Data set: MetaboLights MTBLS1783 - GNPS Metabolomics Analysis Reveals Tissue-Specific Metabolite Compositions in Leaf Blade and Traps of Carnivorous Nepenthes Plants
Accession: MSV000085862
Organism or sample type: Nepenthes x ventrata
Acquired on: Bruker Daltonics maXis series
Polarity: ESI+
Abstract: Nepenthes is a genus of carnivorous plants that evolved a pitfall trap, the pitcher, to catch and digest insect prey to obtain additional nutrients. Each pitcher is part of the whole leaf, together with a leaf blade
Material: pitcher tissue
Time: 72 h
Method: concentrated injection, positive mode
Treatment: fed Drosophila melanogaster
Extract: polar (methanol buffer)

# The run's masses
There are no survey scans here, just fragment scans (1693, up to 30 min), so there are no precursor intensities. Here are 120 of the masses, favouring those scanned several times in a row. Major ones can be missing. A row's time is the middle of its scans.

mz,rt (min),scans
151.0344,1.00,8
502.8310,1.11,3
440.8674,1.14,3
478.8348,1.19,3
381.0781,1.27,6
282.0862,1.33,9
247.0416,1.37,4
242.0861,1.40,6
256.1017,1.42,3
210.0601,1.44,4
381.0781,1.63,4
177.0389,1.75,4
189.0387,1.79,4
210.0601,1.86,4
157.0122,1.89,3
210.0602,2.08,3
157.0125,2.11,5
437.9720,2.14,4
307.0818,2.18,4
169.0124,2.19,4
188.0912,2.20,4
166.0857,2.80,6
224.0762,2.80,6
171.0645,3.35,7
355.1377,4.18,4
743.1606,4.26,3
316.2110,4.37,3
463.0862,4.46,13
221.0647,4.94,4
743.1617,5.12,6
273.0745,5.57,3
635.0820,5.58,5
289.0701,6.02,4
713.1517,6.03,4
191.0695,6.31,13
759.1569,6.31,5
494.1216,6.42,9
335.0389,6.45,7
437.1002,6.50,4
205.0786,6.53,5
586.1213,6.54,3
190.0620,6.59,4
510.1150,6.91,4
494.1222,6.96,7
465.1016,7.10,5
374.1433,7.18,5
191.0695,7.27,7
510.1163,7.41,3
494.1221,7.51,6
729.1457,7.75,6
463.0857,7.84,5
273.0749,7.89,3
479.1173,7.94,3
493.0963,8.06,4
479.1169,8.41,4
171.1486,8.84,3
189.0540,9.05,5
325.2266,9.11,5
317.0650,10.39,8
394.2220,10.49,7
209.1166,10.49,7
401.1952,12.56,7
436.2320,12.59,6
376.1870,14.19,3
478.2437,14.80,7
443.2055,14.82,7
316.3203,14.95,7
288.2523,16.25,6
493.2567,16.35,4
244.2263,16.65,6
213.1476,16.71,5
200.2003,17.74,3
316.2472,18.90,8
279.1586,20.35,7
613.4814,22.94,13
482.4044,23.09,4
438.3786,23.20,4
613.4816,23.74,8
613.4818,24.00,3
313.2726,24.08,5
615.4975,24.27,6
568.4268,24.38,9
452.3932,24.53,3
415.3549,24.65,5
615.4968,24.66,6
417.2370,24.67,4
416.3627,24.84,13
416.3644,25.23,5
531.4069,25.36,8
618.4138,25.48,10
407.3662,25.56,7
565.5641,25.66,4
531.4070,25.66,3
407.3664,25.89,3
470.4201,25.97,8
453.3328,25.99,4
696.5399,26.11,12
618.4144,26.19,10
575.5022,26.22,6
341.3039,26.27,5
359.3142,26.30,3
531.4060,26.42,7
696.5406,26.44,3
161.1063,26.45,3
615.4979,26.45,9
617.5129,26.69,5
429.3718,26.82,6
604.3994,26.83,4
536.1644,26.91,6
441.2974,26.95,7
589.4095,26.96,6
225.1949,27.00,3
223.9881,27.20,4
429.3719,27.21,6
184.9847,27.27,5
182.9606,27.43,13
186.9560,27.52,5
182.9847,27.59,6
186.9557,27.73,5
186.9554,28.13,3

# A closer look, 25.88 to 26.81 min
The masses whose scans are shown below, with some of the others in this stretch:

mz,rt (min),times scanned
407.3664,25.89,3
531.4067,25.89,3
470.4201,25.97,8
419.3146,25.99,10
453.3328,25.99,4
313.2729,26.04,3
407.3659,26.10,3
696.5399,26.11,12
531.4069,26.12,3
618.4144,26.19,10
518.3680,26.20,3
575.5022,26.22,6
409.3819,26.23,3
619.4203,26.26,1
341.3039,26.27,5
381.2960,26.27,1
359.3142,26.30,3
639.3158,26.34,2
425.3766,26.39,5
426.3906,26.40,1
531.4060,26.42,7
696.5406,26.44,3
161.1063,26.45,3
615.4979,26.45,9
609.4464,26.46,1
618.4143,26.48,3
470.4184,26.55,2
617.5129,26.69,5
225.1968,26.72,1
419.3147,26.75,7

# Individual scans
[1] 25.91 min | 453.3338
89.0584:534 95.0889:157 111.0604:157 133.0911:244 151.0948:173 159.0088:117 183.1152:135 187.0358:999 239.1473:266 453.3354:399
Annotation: Ion formula C28H46NaO3+; adduct and structure open. Another ion of the same compound would help confirm this.

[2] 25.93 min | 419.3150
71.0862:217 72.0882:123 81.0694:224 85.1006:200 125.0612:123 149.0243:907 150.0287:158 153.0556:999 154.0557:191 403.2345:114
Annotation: Ion formula probably C26H43O4+.

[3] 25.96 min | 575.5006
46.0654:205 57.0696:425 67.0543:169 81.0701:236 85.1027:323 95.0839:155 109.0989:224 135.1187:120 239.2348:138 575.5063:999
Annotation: Fragments with one fitting formula: 81.0701 C6H9+, 67.0543 C5H7+, 57.0696 C4H9+, 46.0654 C2H8N+.

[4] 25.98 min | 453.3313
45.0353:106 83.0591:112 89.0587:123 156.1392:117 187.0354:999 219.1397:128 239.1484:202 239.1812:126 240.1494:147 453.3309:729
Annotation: Ion formula probably C28H46NaO3+. Another ion of the same compound would help confirm this.
Peaks:
187.0354: C9H8NaO3+
240.1494: C17H20O+•
453.3309: C28H46NaO3+ (precursor)

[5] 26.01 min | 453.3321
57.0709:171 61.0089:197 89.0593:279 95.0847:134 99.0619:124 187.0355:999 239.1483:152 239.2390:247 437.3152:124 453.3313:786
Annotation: Ion formula probably C28H46NaO3+. Another ion of the same compound would help confirm this.
Peaks:
95.0847: C7H11+
187.0355: C9H8NaO3+
453.3313: C28H46NaO3+ (precursor)

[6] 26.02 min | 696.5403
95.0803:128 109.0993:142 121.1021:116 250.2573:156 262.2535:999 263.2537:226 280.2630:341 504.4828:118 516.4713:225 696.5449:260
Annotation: Likely formula C40H73NO8 ([M+H]+, ion C40H74NO8+).

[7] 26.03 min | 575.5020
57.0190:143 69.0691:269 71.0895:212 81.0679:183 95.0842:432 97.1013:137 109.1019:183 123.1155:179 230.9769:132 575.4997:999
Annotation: Ion formula probably C37H67O4+.

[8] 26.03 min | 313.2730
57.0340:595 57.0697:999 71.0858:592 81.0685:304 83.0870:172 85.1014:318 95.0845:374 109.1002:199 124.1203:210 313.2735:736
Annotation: Probably MG 16:0, C19H38O4, as [M+H-H2O]+.
Peaks:
57.0340: C3H5O+
57.0697: C4H9+
71.0858: C5H11+
85.1014: C6H13+
95.0845: C7H11+
109.1002: C8H13+
313.2735: C19H37O3+ (precursor)

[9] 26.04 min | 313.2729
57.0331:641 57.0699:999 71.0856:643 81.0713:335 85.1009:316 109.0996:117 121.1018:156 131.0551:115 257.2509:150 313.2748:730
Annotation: Fragments with one fitting formula: 85.1009 C6H13+, 71.0856 C5H11+, 57.0699 C4H9+, 57.0331 C3H5O+. Formula candidates: C19H37O3+, score 0.36.

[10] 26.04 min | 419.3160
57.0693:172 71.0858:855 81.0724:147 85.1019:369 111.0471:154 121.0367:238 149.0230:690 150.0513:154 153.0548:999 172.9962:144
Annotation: Likely formula C26H42O4 ([M+H]+, ion C26H43O4+). Class: Benzene and substituted derivatives.
Peaks:
57.0693: C4H9+
71.0858: C5H11+
85.1019: C6H13+
149.0230: C8H5O3+
153.0548: C8H9O3+
Ranked candidates for C26H42O4 [M+H]+:
Maxacalcitol, C=C1C(=CC=C2CCCC3(C)C2CCC3C(C)OCCC(C)(C)O)CC(O)CC1O, p=0.13
Diisononyl phthalate, CC(C)CCCCCCOC(=O)c1ccccc1C(=O)OCCCCCCC(C)C, p=0.05
CCCC(C)(C)CCCOC(=O)c1ccccc1C(=O)OCCCC(C)CC(C)C, p=0.05
none of these, p=0.77

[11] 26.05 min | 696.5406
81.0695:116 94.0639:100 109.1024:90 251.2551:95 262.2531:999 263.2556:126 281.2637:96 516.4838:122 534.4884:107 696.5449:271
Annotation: Probably HexCer 34:3;O2, C40H73NO8, as [M+H]+.
Peaks:
81.0695: C6H9+
94.0639: C6H8N+
262.2531: C18H32N+
534.4884: C34H64NO3+ (C6H10O5 lost)
696.5449: C40H74NO8+ (precursor)

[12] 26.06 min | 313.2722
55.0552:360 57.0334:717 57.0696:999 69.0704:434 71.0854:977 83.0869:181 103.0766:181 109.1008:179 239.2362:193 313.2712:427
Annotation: Ion formula C19H37O3+; adduct and structure open. This scan alone may not settle the call.
Peaks:
57.0334: C3H5O+
57.0696: C4H9+
69.0704: C5H9+
71.0854: C5H11+
109.1008: C8H13+
239.2362: C16H31O+ (C3H6O2 lost)
313.2712: C19H37O3+ (precursor)

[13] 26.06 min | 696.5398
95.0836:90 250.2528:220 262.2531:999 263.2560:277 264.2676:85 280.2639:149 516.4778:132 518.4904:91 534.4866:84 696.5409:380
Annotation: Ion formula C40H74NO8+; adduct and structure open. Class: Sphingolipids.
Peaks:
250.2528: C17H32N+
262.2531: C18H32N+
264.2676: C18H34N+
280.2639: C18H34NO+
516.4778: C34H62NO2+ (C6H12O6 lost)
518.4904: C34H64NO2+ (C6H10O6 lost)
534.4866: C34H64NO3+ (C6H10O5 lost)
696.5409: C40H74NO8+ (precursor)

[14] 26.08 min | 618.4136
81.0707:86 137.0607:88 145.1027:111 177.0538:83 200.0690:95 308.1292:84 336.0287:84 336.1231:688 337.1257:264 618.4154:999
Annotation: Unknown.

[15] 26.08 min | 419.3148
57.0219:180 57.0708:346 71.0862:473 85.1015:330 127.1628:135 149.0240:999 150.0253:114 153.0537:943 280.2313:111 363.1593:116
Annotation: Ion formula C26H43O4+; adduct and structure open. This scan alone may not settle the call.

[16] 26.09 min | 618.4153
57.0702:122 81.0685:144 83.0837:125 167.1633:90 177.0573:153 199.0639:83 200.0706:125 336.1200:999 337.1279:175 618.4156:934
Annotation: Fragments with one fitting formula: 57.0702 C4H9+.

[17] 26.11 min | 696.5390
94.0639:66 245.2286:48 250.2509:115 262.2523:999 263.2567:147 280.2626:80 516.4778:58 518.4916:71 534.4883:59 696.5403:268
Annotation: Likely formula C40H73NO8 ([M+H]+, ion C40H74NO8+). This scan alone may not settle the call.
Peaks:
94.0639: C6H8N+
262.2523: C18H32N+
280.2626: C18H34NO+
516.4778: C34H62NO2+ (C6H12O6 lost)
518.4916: C34H64NO2+ (C6H10O6 lost)
534.4883: C34H64NO3+ (C6H10O5 lost)
696.5403: C40H74NO8+ (precursor)

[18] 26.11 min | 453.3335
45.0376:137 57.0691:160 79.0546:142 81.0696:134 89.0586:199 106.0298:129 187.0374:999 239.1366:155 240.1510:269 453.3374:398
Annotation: Ion formula probably C28H46NaO3+. Another ion of the same compound would help confirm this.

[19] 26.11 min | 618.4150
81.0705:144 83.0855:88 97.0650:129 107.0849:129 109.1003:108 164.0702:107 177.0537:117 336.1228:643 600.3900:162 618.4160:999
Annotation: Fragments with one fitting formula: 109.1003 C8H13+, 107.0849 C8H11+, 97.0650 C6H9O+, 83.0855 C6H11+.

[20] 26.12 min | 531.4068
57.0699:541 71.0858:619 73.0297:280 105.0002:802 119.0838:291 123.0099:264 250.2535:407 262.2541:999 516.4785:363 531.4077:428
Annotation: Ion formula probably C30H59O5S+.

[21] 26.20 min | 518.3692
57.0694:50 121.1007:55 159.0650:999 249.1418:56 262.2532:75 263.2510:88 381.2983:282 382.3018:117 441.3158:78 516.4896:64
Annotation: Likely formula C27H48O8 ([M+NH4]+, ion C27H52NO8+). This scan alone may not settle the call.
Peaks:
57.0694: C4H9+
121.1007: C9H13+
159.0650: C7H11O4+
262.2532: C18H32N+
381.2983: C23H41O4+ (C4H11NO4 lost)
Ranked candidates for C27H48O8 [M+NH4]+:
2,3-diacetyloxypropyl 12-acetyloxyoctadecanoate, CCCCCCC(CCCCCCCCCCC(=O)OCC(COC(C)=O)OC(C)=O)OC(C)=O, p=0.15
2,3-diacetyloxypropyl 9-acetyloxyoctadecanoate, CCCCCCCCCC(CCCCCCCC(=O)OCC(COC(C)=O)OC(C)=O)OC(C)=O, p=0.06
1,3-diacetyloxypropan-2-yl 9-acetyloxyoctadecanoate, CCCCCCCCCC(CCCCCCCC(=O)OC(COC(C)=O)COC(C)=O)OC(C)=O, p=0.05
1,3-diacetyloxypropan-2-yl 10-acetyloxyoctadecanoate, CCCCCCCCC(CCCCCCCCC(=O)OC(COC(C)=O)COC(C)=O)OC(C)=O, p=0.05
2,3-diacetyloxypropyl 10-acetyloxyoctadecanoate, CCCCCCCCC(CCCCCCCCC(=O)OCC(COC(C)=O)OC(C)=O)OC(C)=O, p=0.04
none of these, p=0.65

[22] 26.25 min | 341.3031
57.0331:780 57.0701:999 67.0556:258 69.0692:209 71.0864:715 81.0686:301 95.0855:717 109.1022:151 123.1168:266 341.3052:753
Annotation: Ion formula C21H41O3+; adduct and structure open. This scan alone may not settle the call.
Peaks:
57.0331: C3H5O+
57.0701: C4H9+
69.0692: C5H9+
95.0855: C7H11+
123.1168: C9H15+
341.3052: C21H41O3+ (precursor)

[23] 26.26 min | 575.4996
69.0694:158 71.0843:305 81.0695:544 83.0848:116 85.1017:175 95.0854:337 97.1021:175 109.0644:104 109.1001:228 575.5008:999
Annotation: Ion formula probably C37H67O4+.

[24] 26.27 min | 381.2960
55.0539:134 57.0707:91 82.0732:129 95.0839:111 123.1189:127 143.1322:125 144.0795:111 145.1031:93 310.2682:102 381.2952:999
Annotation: Ion formula C21H42NaO4+; adduct and structure open. Another ion of the same compound would help confirm this.

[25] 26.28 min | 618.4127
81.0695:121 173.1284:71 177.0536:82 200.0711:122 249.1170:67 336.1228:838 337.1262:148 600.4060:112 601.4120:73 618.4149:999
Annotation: Fragments with one fitting formula: 81.0695 C6H9+.

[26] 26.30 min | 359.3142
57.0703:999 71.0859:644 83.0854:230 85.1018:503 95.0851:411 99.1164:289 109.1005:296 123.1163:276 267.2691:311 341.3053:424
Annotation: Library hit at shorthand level: MG 18:0 | C21H42O4 | [M+H]+. The spectrum gives chain length, not branching or attachment site.
Peaks:
57.0703: C4H9+
71.0859: C5H11+
83.0854: C6H11+
85.1018: C6H13+
95.0851: C7H11+
99.1164: C7H15+
109.1005: C8H13+
123.1163: C9H15+
341.3053: C21H41O3+ (H2O lost)

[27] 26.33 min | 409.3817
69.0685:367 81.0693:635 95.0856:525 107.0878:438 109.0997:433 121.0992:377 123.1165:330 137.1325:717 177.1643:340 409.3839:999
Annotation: Ion formula C30H49+; adduct and structure open. Much of the strong signal is not assigned to this ion.

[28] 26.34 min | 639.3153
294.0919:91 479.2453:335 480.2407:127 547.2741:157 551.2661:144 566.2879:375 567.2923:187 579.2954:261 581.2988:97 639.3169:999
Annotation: Ion formula probably C37H43N4O6+. Class: Tetrapyrroles and derivatives.
Peaks:
294.0919: C21H12NO+
479.2453: C35H31N2+
480.2407: C34H30N3+
566.2879: C36H40NO5+ (CH3N3O lost)
579.2954: C35H39N4O4+ (C2H4O2 lost)
581.2988: C36H41N2O5+ (CH2N2O lost)
639.3169: C37H43N4O6+ (precursor)
Ranked candidates for C37H42N4O6 [M+H]+:
C=Cc1c(C)c2cc3nc(c(CC(=O)OC)c4nc(cc5[nH]c(cc1[nH]2)c(C)c5CC)C(C)=C4C(=O)OC)C(CCC(=O)OC)C3C, p=0.31
C=CC1=C(C)c2cc3[nH]c(c(CC(=O)OC)c4nc(cc5[nH]c(cc1n2)c(C)c5CC)C(C)=C4C(=O)OC)C(CCC(=O)OC)C3C, p=0.14
CCC1=C(C)c2cc3[nH]c(cc4nc(c5c6[nH]c(cc1n2)c(C)c6=C(O)C5(C)C(=O)OC)C(CCC(=O)OC)C4C)c(C)c3=C(C)O, p=0.05
CCc1c(C)c2cc3[nH]c(cc4nc(c(CC(=O)OC)c5nc(cc1[nH]2)C(C)=C5C(=O)OC)C(CCC(=O)OC)=C4C)c(C)c3CC, p=0.04
none of these, p=0.46

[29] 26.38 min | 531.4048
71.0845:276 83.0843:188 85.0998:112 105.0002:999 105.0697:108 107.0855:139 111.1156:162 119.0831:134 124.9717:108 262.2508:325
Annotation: Likely formula C30H58O5S ([M+H]+, ion C30H59O5S+).
Peaks:
71.0845: C5H11+
105.0002: C3H5O2S+
105.0697: C8H9+
107.0855: C8H11+
111.1156: C8H15+
Ranked candidates for C30H58O5S [M+H]+:
Didodecyl 3,3'-sulphinylbispropionate, CCCCCCCCCCCCOC(=O)CC[S+]([O-])CCC(=O)OCCCCCCCCCCCC, p=0.38
CCCCCCCCCCCCOC(=O)CCSCCC(=O)OCCCCCCC(O)CCCCC, p=0.11
none of these, p=0.51

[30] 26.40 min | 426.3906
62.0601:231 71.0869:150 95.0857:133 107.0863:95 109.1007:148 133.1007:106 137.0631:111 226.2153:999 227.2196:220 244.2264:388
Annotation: Likely formula C26H51NO3 ([M+H]+, ion C26H52NO3+). This scan alone may not settle the call.
Peaks:
62.0601: C2H8NO+
95.0857: C7H11+
109.1007: C8H13+
133.1007: C10H13+
226.2153: C14H28NO+
244.2264: C14H30NO2+ (C12H22O lost)

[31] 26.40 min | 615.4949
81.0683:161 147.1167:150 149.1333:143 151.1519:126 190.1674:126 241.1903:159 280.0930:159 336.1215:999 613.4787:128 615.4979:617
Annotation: Ion formula C39H67O5+; adduct and structure open. This scan alone may not settle the call.

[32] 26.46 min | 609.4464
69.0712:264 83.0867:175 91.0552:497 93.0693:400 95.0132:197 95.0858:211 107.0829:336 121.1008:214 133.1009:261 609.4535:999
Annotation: Fragments with one fitting formula: 133.1009 C10H13+, 121.1008 C9H13+, 95.0858 C7H11+, 95.0132 C5H3O2+, 93.0693 C7H9+.

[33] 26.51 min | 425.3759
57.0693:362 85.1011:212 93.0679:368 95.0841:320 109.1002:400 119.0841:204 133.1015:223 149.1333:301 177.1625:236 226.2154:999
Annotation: Ion formula probably C30H49O+. Much of the strong signal is not assigned to this ion.

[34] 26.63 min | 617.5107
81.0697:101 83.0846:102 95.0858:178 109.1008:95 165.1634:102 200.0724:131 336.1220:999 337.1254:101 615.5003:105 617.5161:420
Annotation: Ion formula probably C39H69O5+.

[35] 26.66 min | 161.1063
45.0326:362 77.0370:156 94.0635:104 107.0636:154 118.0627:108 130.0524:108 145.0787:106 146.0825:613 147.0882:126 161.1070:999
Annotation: Ion formula probably C10H13N2+. This scan alone may not settle the call.

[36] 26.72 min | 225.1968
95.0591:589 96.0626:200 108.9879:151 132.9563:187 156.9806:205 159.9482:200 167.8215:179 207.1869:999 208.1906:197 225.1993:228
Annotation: Mass differences fit H2O to 207.1869.

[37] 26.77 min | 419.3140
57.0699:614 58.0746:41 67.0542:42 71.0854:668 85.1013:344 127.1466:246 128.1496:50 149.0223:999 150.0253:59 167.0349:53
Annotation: Formula candidates: C26H43O4+, score 0.83. If right, neutral C26H42O4, [M+H]+. If C26H43O4+: assigned ions: 149.0223 C8H5O3+, 85.1013 C6H13+, 71.0854 C5H11+, 67.0542 C5H7+, 57.0699 C4H9+. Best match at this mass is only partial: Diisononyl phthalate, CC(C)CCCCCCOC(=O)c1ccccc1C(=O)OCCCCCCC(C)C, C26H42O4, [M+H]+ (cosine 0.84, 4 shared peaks).

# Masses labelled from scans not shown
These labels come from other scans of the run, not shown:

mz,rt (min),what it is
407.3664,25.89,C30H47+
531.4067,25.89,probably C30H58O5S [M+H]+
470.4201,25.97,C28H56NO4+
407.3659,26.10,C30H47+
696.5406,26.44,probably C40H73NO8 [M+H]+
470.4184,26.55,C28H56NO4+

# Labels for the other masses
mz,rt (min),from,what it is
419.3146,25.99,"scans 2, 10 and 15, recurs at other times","probably C26H42O4 [M+H]+ (perhaps background, or a peak's tail)"
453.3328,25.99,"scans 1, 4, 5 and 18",probably C28H46NaO3+
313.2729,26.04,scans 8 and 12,"likely MG 16:0, C19H38O4 [M+H-H2O]+"
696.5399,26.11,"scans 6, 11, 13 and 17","likely HexCer 34:3;O2, C40H73NO8 [M+H]+"
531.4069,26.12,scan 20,tentatively C30H59O5S+
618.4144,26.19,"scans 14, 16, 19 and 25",unknown
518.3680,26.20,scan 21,probably C27H48O8 [M+NH4]+
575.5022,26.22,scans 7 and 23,tentatively C37H67O4+
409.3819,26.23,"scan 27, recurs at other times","probably C30H49+ (the spectrum may be mixed) (perhaps background, or a peak's tail)"
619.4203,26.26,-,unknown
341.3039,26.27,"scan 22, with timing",probably [M+H-H2O]+ of the molecule that gives 359.3142 (putatively MG 18:0)
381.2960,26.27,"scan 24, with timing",probably [M+Na]+ of the molecule that gives 359.3142 (putatively MG 18:0)
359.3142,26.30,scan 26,"putatively MG 18:0, C21H42O4 [M+H]+"
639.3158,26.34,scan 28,tentatively C37H43N4O6+
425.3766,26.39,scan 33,tentatively C30H49O+ (the spectrum may be mixed)
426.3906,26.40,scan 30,probably C26H51NO3 [M+H]+
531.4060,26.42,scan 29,probably C30H58O5S [M+H]+
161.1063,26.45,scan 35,tentatively C10H13N2+
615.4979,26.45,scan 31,probably C39H67O5+
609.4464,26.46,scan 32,unknown
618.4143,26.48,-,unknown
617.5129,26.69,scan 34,tentatively C39H69O5+
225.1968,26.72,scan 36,unknown
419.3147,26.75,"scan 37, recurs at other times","unknown (perhaps background, or a peak's tail)"

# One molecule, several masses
- At 26.30 min, 3 masses probably come from one molecule, putatively MG 18:0 (C21H42O4): 359.3142 [M+H]+, 381.2960 [M+Na]+ and 341.3039 [M+H-H2O]+.